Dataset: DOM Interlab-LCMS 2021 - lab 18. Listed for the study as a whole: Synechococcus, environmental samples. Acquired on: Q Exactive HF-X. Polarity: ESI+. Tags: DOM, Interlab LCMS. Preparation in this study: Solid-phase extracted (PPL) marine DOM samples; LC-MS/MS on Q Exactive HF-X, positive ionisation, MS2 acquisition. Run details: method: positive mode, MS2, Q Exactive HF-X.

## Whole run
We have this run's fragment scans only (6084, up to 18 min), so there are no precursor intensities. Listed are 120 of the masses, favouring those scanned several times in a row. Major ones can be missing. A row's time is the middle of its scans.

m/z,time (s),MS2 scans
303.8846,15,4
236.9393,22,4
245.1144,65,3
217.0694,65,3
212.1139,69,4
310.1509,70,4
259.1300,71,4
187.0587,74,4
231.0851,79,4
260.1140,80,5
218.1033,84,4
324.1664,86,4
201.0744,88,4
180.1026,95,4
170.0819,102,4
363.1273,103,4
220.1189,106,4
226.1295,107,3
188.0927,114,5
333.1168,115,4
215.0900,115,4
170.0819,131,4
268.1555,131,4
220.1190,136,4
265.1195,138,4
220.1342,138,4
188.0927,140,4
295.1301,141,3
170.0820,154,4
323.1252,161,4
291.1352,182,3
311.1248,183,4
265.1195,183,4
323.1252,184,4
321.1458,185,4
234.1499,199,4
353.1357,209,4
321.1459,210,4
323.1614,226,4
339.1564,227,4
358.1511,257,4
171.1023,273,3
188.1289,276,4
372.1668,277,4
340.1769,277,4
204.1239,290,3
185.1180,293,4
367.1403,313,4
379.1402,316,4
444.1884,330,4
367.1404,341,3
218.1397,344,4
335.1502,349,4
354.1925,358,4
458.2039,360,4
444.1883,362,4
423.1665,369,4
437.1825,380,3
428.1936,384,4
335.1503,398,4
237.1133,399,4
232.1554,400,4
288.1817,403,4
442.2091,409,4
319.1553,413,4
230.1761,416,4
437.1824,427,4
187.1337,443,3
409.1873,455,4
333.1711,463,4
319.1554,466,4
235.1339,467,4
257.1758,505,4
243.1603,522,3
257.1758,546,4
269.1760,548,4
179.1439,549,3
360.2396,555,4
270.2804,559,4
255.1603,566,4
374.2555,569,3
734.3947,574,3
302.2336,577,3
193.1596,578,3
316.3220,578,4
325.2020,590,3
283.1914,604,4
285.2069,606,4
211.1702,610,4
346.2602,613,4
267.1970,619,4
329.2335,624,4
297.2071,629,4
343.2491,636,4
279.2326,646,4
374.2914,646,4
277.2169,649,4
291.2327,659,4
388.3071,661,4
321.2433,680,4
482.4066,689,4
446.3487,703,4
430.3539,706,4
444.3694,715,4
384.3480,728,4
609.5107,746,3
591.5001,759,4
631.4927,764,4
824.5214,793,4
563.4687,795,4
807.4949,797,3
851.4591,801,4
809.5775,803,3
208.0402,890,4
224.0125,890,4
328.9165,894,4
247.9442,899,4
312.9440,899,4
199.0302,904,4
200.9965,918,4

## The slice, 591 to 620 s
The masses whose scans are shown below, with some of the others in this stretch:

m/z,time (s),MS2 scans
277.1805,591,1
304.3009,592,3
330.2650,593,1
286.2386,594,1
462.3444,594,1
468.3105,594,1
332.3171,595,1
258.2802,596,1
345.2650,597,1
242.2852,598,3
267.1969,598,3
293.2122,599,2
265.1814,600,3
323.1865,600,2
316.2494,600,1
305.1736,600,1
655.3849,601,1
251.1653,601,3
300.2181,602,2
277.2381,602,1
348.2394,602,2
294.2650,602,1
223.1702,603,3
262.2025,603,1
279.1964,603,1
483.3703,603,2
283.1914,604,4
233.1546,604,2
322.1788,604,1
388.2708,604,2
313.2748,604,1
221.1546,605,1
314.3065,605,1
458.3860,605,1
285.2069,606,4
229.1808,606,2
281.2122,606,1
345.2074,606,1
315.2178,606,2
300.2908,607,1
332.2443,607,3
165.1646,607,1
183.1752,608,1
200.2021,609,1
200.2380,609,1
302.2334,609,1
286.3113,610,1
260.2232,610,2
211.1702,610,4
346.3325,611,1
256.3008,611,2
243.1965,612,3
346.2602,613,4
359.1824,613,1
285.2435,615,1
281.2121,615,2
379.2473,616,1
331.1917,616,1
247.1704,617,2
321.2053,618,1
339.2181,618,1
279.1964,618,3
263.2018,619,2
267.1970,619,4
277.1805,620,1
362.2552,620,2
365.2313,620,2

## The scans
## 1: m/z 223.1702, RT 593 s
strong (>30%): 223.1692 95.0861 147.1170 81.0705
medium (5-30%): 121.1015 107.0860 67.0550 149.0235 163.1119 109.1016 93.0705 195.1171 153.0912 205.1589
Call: The ion is C14H23O2+.
Peak assignments:
  67.0550: C5H7+
  81.0705: C6H9+
  93.0705: C7H9+
  95.0861: C7H11+
  107.0860: C8H11+
  109.1016: C8H13+
  121.1015: C9H13+
  147.1170: C11H15+
  153.0912: C9H13O2+
  163.1119: C11H15O+
  205.1589: C14H21O+
  223.1692: C14H23O2+ (precursor)

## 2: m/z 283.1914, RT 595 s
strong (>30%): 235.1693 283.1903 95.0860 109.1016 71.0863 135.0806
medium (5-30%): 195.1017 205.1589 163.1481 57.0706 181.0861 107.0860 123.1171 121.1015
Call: The ion is C16H27O4+.
Peak assignments:
  57.0706: C4H9+
  71.0863: C5H11+
  95.0860: C7H11+
  107.0860: C8H11+
  109.1016: C8H13+
  121.1015: C9H13+
  123.1171: C9H15+
  135.0806: C9H11O+
  163.1481: C12H19+
  181.0861: C10H13O3+
  195.1017: C11H15O3+
  205.1589: C14H21O+
  235.1693: C15H23O2+
  283.1903: C16H27O4+ (precursor)

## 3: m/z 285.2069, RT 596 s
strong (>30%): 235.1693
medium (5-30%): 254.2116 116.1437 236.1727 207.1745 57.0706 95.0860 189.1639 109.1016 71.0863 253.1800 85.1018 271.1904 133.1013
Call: Ion C16H29O4+, likely [M+H]+ of C16H28O4; structure open.
Peak assignments:
  57.0706: C4H9+
  71.0863: C5H11+
  85.1018: C6H13+
  95.0860: C7H11+
  109.1016: C8H13+
  133.1013: C10H13+
  189.1639: C14H21+
  207.1745: C14H23O+
  235.1693: C15H23O2+
  253.1800: C15H25O3+
  271.1904: C15H27O4+

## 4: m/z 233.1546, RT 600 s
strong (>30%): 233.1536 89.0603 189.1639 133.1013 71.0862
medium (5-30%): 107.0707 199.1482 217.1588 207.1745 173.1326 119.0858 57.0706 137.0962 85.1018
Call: The ion is C15H21O2+.
Peak assignments:
  57.0706: C4H9+
  71.0862: C5H11+
  85.1018: C6H13+
  119.0858: C9H11+
  133.1013: C10H13+
  137.0962: C9H13O+
  173.1326: C13H17+
  189.1639: C14H21+
  233.1536: C15H21O2+ (precursor)

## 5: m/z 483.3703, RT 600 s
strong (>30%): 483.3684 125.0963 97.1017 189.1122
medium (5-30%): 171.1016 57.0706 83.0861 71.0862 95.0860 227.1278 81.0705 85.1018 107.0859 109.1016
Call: Ranked ion formulas (unconfirmed): C28H51O6+ 0.88. Top candidate: [M+H]+ of C28H50O6. If C28H51O6+: fragment formulas: 227.1278 C12H19O4+, 189.1122 C9H17O4+, 171.1016 C9H15O3+, 125.0963 C8H13O+, 109.1016 C8H13+, 107.0859 C8H11+, 97.1017 C7H13+, 95.0860 C7H11+, 85.1018 C6H13+, 83.0861 C6H11+, 81.0705 C6H9+, 71.0862 C5H11+, 57.0706 C4H9+.

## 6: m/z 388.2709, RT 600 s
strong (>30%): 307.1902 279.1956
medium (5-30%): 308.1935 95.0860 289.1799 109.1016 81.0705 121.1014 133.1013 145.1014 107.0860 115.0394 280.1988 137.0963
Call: Ion C20H38NO6+, likely [M+NH4]+ of C20H34O6; structure open.
Peak assignments:
  81.0705: C6H9+
  95.0860: C7H11+
  107.0860: C8H11+
  109.1016: C8H13+
  115.0394: C5H7O3+
  121.1014: C9H13+
  133.1013: C10H13+
  137.0963: C9H13O+
  145.1014: C11H13+
  279.1956: C17H27O3+
  289.1799: C18H25O3+
  307.1902: C18H27O4+

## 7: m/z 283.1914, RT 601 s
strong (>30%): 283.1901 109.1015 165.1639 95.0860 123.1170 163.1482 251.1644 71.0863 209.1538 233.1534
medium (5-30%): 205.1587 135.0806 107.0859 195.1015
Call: The ion is C16H27O4+.
Peak assignments:
  71.0863: C5H11+
  95.0860: C7H11+
  107.0859: C8H11+
  109.1015: C8H13+
  123.1170: C9H15+
  135.0806: C9H11O+
  163.1482: C12H19+
  165.1639: C12H21+
  195.1015: C11H15O3+
  205.1587: C14H21O+
  209.1538: C13H21O2+
  233.1534: C15H21O2+
  251.1644: C15H23O3+
  283.1901: C16H27O4+ (precursor)

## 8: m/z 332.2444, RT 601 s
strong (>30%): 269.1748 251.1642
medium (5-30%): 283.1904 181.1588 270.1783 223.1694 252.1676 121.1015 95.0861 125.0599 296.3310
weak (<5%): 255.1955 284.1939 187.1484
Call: Ion C17H34NO5+, likely [M+NH4]+ of C17H30O5; structure open.
Peak assignments:
  95.0861: C7H11+
  121.1015: C9H13+
  125.0599: C7H9O2+
  181.1588: C12H21O+
  187.1484: C14H19+
  223.1694: C14H23O2+
  251.1642: C15H23O3+
  255.1955: C15H27O3+
  269.1748: C15H25O4+
  283.1904: C16H27O4+

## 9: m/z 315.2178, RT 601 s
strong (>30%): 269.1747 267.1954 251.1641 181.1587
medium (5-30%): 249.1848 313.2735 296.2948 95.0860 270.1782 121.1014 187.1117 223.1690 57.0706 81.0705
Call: Comes out with scan 8, and the two masses fit one molecule, C17H30O5, as [M+NH4]+ there and [M+H]+ here. The ion is then C17H31O5+.
Peak assignments:
  57.0706: C4H9+
  81.0705: C6H9+
  95.0860: C7H11+
  121.1014: C9H13+
  181.1587: C12H21O+
  223.1690: C14H23O2+
  249.1848: C16H25O2+
  251.1641: C15H23O3+
  267.1954: C16H27O3+
  269.1747: C15H25O4+

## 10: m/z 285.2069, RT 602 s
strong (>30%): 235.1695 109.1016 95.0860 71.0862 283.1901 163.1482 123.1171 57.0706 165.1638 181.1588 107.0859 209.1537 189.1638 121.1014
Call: Ion C16H29O4+, likely [M+H]+ of C16H28O4; structure open.
Peak assignments:
  57.0706: C4H9+
  71.0862: C5H11+
  95.0860: C7H11+
  107.0859: C8H11+
  109.1016: C8H13+
  121.1014: C9H13+
  123.1171: C9H15+
  163.1482: C12H19+
  165.1638: C12H21+
  181.1588: C12H21O+
  189.1638: C14H21+
  209.1537: C13H21O2+
  235.1695: C15H23O2+

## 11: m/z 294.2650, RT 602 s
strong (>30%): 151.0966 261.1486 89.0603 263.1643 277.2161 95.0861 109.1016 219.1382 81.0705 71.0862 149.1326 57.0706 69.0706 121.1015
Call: Ion C15H36NO4+, likely [M+NH4]+ of C15H32O4; structure open.
Candidates for C15H32O4 [M+NH4]+, with the chance of each:
  2-[2-(2-nonoxyethoxy)ethoxy]ethanol, CCCCCCCCCOCCOCCOCCO: 0.44
  2-[2-[2-(6-methyloctoxy)ethoxy]ethoxy]ethanol, CCC(C)CCCCCOCCOCCOCCO: 0.03
  not listed: 0.53
Peak assignments:
  57.0706: C4H9+
  69.0706: C5H9+
  71.0862: C5H11+
  81.0705: C6H9+
  95.0861: C7H11+
  109.1016: C8H13+
  121.1015: C9H13+
  149.1326: C11H17+
  151.0966: C6H15O4+

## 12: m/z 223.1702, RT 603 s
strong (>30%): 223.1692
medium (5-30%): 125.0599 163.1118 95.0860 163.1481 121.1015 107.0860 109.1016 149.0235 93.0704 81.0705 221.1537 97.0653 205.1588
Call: The ion is C14H23O2+.
Peak assignments:
  81.0705: C6H9+
  93.0704: C7H9+
  95.0860: C7H11+
  97.0653: C6H9O+
  107.0860: C8H11+
  109.1016: C8H13+
  121.1015: C9H13+
  125.0599: C7H9O2+
  163.1118: C11H15O+
  163.1481: C12H19+
  205.1588: C14H21O+
  223.1692: C14H23O2+ (precursor)

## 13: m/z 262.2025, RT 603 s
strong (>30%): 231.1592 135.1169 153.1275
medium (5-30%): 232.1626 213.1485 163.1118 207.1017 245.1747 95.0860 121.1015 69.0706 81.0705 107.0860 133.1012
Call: Ion C13H28NO4+, likely [M+NH4]+ of C13H24O4; structure open.
Candidates for C13H24O4 [M+NH4]+, with the chance of each:
  Dimethyl undecanedioate, COC(=O)CCCCCCCCCC(=O)OC: 0.52
  Brassylic acid, O=C(O)CCCCCCCCCCCC(=O)O: 0.03
  12-methoxy-12-oxododecanoic acid, COC(=O)CCCCCCCCCCC(=O)O: 0.03
  not listed: 0.42
Peak assignments:
  69.0706: C5H9+
  81.0705: C6H9+
  95.0860: C7H11+
  107.0860: C8H11+
  121.1015: C9H13+
  133.1012: C10H13+
  135.1169: C10H15+
  153.1275: C10H17O+
  163.1118: C11H15O+
  213.1485: C12H21O3+
  231.1592: C12H23O4+
  245.1747: C13H25O4+

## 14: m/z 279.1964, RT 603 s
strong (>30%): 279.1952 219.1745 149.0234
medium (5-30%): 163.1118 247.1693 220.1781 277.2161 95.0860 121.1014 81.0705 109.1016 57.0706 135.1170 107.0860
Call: The ion is C17H27O3+.
Peak assignments:
  57.0706: C4H9+
  81.0705: C6H9+
  95.0860: C7H11+
  107.0860: C8H11+
  109.1016: C8H13+
  121.1014: C9H13+
  135.1170: C10H15+
  163.1118: C11H15O+
  219.1745: C15H23O+
  247.1693: C16H23O2+
  279.1952: C17H27O3+ (precursor)

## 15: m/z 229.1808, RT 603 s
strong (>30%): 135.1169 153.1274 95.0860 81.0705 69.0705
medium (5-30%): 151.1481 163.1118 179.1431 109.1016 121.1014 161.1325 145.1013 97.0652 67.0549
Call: Ion C13H25O3+, likely [M+H]+ of C13H24O3; structure open.
Peak assignments:
  67.0549: C5H7+
  69.0705: C5H9+
  81.0705: C6H9+
  95.0860: C7H11+
  97.0652: C6H9O+
  109.1016: C8H13+
  121.1014: C9H13+
  135.1169: C10H15+
  145.1013: C11H13+
  151.1481: C11H19+
  153.1274: C10H17O+
  161.1325: C12H17+
  163.1118: C11H15O+
  179.1431: C12H19O+

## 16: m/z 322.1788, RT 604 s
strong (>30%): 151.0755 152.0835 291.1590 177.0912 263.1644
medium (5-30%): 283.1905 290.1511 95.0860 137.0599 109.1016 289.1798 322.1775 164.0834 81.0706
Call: Mass differences fit CH4O to 290.1511. Small ions: 109.1016 C8H13+, 95.0860 C7H11+, 81.0706 C6H9+.

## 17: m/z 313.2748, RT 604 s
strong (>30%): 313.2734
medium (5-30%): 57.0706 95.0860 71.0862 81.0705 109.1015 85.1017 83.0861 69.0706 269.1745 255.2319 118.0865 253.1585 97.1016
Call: Ion C19H37O3+, likely [M+H]+ of C19H36O3; structure open.
Peak assignments:
  57.0706: C4H9+
  69.0706: C5H9+
  71.0862: C5H11+
  81.0705: C6H9+
  83.0861: C6H11+
  85.1017: C6H13+
  95.0860: C7H11+
  97.1016: C7H13+
  109.1015: C8H13+
  255.2319: C16H31O2+
  313.2734: C19H37O3+ (precursor)

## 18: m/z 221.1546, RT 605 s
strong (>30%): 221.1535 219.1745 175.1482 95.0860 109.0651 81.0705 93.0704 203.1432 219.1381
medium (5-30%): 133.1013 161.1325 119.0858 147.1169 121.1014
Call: The ion is C14H21O2+.
Peak assignments:
  81.0705: C6H9+
  93.0704: C7H9+
  95.0860: C7H11+
  109.0651: C7H9O+
  119.0858: C9H11+
  121.1014: C9H13+
  133.1013: C10H13+
  147.1169: C11H15+
  161.1325: C12H17+
  175.1482: C13H19+
  203.1432: C14H19O+
  221.1535: C14H21O2+ (precursor)

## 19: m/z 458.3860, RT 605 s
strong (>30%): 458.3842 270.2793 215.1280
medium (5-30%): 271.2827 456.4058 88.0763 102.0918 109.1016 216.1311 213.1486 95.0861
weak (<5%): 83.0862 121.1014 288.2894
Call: Ion formula probably C26H52NO5+.
Peak assignments:
  83.0862: C6H11+
  95.0861: C7H11+
  109.1016: C8H13+
  121.1014: C9H13+
  213.1486: C12H21O3+
  215.1280: C11H19O4+
  270.2793: C17H36NO+
  288.2894: C17H38NO2+
  458.3842: C26H52NO5+ (precursor)

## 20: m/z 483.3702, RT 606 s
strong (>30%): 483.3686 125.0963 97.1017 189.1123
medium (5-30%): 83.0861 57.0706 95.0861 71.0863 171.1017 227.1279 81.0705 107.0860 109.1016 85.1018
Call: Ranked ion formulas (unconfirmed): C28H51O6+ 0.88. Top candidate: [M+H]+ of C28H50O6. If C28H51O6+: fragment formulas: 227.1279 C12H19O4+, 189.1123 C9H17O4+, 171.1017 C9H15O3+, 125.0963 C8H13O+, 109.1016 C8H13+, 107.0860 C8H11+, 97.1017 C7H13+, 95.0861 C7H11+, 85.1018 C6H13+, 83.0861 C6H11+, 81.0705 C6H9+, 71.0863 C5H11+, 57.0706 C4H9+.

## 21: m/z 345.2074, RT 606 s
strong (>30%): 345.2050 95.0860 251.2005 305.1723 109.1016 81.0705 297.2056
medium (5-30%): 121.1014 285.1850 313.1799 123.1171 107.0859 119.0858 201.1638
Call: The ion is C21H29O4+.
Peak assignments:
  81.0705: C6H9+
  95.0860: C7H11+
  107.0859: C8H11+
  109.1016: C8H13+
  119.0858: C9H11+
  121.1014: C9H13+
  123.1171: C9H15+
  201.1638: C15H21+
  285.1850: C19H25O2+
  313.1799: C20H25O3+
  345.2050: C21H29O4+ (precursor)

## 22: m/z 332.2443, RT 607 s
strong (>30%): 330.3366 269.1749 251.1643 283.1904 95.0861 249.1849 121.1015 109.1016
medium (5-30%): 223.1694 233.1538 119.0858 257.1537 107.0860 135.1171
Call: Ion formula probably C17H34NO5+. This scan alone may not settle the call.
Peak assignments:
  95.0861: C7H11+
  107.0860: C8H11+
  109.1016: C8H13+
  119.0858: C9H11+
  121.1015: C9H13+
  135.1171: C10H15+
  223.1694: C14H23O2+
  233.1538: C15H21O2+
  249.1849: C16H25O2+
  251.1643: C15H23O3+
  269.1749: C15H25O4+
  283.1904: C16H27O4+

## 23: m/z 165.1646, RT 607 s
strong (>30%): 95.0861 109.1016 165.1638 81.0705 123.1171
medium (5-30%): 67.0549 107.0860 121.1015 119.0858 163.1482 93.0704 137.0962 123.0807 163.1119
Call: The ion is C12H21+.
Peak assignments:
  67.0549: C5H7+
  81.0705: C6H9+
  93.0704: C7H9+
  95.0861: C7H11+
  107.0860: C8H11+
  109.1016: C8H13+
  121.1015: C9H13+
  123.1171: C9H15+
  165.1638: C12H21+ (precursor)

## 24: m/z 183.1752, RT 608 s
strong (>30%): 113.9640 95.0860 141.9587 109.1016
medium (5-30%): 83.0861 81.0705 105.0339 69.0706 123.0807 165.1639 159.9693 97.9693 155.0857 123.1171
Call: Ion C12H23O+, likely [M+H]+ of C12H22O; structure open.

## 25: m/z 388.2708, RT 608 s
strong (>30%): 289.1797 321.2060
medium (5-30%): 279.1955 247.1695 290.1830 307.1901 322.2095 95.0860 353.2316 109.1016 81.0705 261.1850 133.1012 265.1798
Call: Ion C20H38NO6+, likely [M+NH4]+ of C20H34O6; structure open.
Peak assignments:
  81.0705: C6H9+
  95.0860: C7H11+
  109.1016: C8H13+
  133.1012: C10H13+
  261.1850: C17H25O2+
  279.1955: C17H27O3+
  289.1797: C18H25O3+
  307.1901: C18H27O4+
  321.2060: C19H29O4+
  353.2316: C20H33O5+

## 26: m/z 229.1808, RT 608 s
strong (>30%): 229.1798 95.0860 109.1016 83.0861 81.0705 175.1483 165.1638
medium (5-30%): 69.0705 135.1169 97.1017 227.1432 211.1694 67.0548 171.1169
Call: The ion is C13H25O3+.
Peak assignments:
  67.0548: C5H7+
  69.0705: C5H9+
  81.0705: C6H9+
  83.0861: C6H11+
  95.0860: C7H11+
  97.1017: C7H13+
  109.1016: C8H13+
  135.1169: C10H15+
  165.1638: C12H21+
  175.1483: C13H19+
  211.1694: C13H23O2+
  229.1798: C13H25O3+ (precursor)

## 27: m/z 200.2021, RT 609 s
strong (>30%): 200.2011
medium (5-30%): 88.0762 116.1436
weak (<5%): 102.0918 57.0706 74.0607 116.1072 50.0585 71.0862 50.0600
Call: The ion is C12H26NO+.
Peak assignments:
  57.0706: C4H9+
  71.0862: C5H11+
  74.0607: C3H8NO+
  88.0762: C4H10NO+
  102.0918: C5H12NO+
  116.1072: C6H14NO+
  116.1436: C7H18N+
  200.2011: C12H26NO+ (precursor)

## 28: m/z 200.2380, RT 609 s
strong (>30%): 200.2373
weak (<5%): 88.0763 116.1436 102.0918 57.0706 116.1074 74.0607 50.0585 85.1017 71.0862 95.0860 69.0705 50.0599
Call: The ion is C13H30N+.

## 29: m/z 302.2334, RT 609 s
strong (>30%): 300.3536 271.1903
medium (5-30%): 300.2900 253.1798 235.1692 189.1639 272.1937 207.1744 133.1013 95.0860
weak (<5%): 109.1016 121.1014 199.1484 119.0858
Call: This mass peaks at the same time as that of scan 3, and the two masses fit one molecule, C16H28O4, as [M+H]+ there and [M+NH4]+ here. So this ion is probably C16H32NO4+.

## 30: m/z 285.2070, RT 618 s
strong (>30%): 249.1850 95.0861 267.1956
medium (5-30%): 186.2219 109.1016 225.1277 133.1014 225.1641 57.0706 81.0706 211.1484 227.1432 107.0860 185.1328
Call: Ion C16H29O4+, likely [M+H]+ of C16H28O4; structure open.
Peak assignments:
  57.0706: C4H9+
  81.0706: C6H9+
  95.0861: C7H11+
  107.0860: C8H11+
  109.1016: C8H13+
  133.1014: C10H13+
  185.1328: C14H17+
  249.1850: C16H25O2+
  267.1956: C16H27O3+

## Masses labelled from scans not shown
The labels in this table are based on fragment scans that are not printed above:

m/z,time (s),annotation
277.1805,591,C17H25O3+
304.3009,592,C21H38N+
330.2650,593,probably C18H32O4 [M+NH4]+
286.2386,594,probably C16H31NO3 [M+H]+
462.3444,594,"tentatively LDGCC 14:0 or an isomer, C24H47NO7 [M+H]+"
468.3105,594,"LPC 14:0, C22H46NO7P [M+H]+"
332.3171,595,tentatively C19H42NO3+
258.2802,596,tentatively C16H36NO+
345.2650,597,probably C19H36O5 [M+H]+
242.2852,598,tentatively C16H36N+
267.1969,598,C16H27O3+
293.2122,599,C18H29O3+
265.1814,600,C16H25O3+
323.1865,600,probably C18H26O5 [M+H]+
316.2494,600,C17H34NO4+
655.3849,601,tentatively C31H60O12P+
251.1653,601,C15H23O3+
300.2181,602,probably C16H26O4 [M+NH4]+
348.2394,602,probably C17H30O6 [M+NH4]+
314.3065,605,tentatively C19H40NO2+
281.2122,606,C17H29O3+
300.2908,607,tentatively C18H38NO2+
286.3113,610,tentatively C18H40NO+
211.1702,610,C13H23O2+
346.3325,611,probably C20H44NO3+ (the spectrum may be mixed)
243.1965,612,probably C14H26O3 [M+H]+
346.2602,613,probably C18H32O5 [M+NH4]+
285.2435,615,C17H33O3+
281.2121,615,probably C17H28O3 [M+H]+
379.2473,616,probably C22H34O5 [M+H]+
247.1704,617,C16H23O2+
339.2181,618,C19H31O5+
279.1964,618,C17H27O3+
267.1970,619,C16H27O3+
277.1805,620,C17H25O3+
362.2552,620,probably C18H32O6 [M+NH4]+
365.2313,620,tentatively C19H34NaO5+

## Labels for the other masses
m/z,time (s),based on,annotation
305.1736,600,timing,probably [M+Na]+ of the molecule that gives 300.2181 (C16H26O4)
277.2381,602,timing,probably [M+H]+ of the molecule that gives 294.2650 (C15H32O4)
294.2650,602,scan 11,probably C15H32O4 [M+NH4]+
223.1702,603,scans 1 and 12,C14H23O2+
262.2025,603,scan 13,probably C13H24O4 [M+NH4]+
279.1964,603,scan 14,C17H27O3+
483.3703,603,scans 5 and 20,not assigned
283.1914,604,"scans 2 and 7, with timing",probably [M+H]+ of the molecule that gives 300.2181 (C16H26O4)
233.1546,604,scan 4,C15H21O2+
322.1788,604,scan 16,not assigned
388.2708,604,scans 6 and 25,probably C20H34O6 [M+NH4]+
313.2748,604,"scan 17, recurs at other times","probably C19H36O3 [M+H]+ (perhaps background, or a peak's tail)"
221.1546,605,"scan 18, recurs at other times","C14H21O2+ (perhaps background, or a peak's tail)"
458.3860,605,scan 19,tentatively C26H52NO5+
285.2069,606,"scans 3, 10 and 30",probably C16H28O4 [M+H]+
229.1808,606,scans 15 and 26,probably C13H24O3 [M+H]+
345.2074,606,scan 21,C21H29O4+
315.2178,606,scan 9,probably C17H30O5 [M+H]+
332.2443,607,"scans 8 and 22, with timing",probably [M+NH4]+ of the molecule that gives 315.2178 (C17H30O5)
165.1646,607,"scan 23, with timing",probably [M+H-H2O]+ of the molecule that gives 183.1752 (C12H22O)
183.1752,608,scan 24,probably C12H22O [M+H]+
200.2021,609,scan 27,C12H26NO+
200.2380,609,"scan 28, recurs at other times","probably C13H30N+ (perhaps background, or a peak's tail)"
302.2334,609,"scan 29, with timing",probably [M+NH4]+ of the molecule that gives 285.2069 (C16H28O4)
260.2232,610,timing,probably [M+NH4]+ of the molecule that gives 243.1965 (C14H26O3)
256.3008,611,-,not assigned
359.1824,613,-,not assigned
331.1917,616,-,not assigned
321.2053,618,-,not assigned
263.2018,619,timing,probably [M+H-H2O]+ of the molecule that gives 281.2121 (C17H28O3)

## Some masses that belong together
- At 602 s, 3 masses probably come from one molecule, C16H26O4: 300.2181 [M+NH4]+, 283.1914 [M+H]+ and 305.1736 [M+Na]+.
- At 602 s, 2 masses probably come from one molecule, C15H32O4: 294.2650 [M+NH4]+ and 277.2381 [M+H]+.
- At 606 s, 2 masses probably come from one molecule, C16H28O4: 285.2069 [M+H]+ and 302.2334 [M+NH4]+.
- At 606 s, 2 masses probably come from one molecule, C17H30O5: 315.2178 [M+H]+ and 332.2443 [M+NH4]+.
- At 608 s, 2 masses probably come from one molecule, C12H22O: 183.1752 [M+H]+ and 165.1646 [M+H-H2O]+.
- At 612 s, 2 masses probably come from one molecule, C14H26O3: 243.1965 [M+H]+ and 260.2232 [M+NH4]+.
- At 615 s, 2 masses probably come from one molecule, C17H28O3: 281.2121 [M+H]+ and 263.2018 [M+H-H2O]+.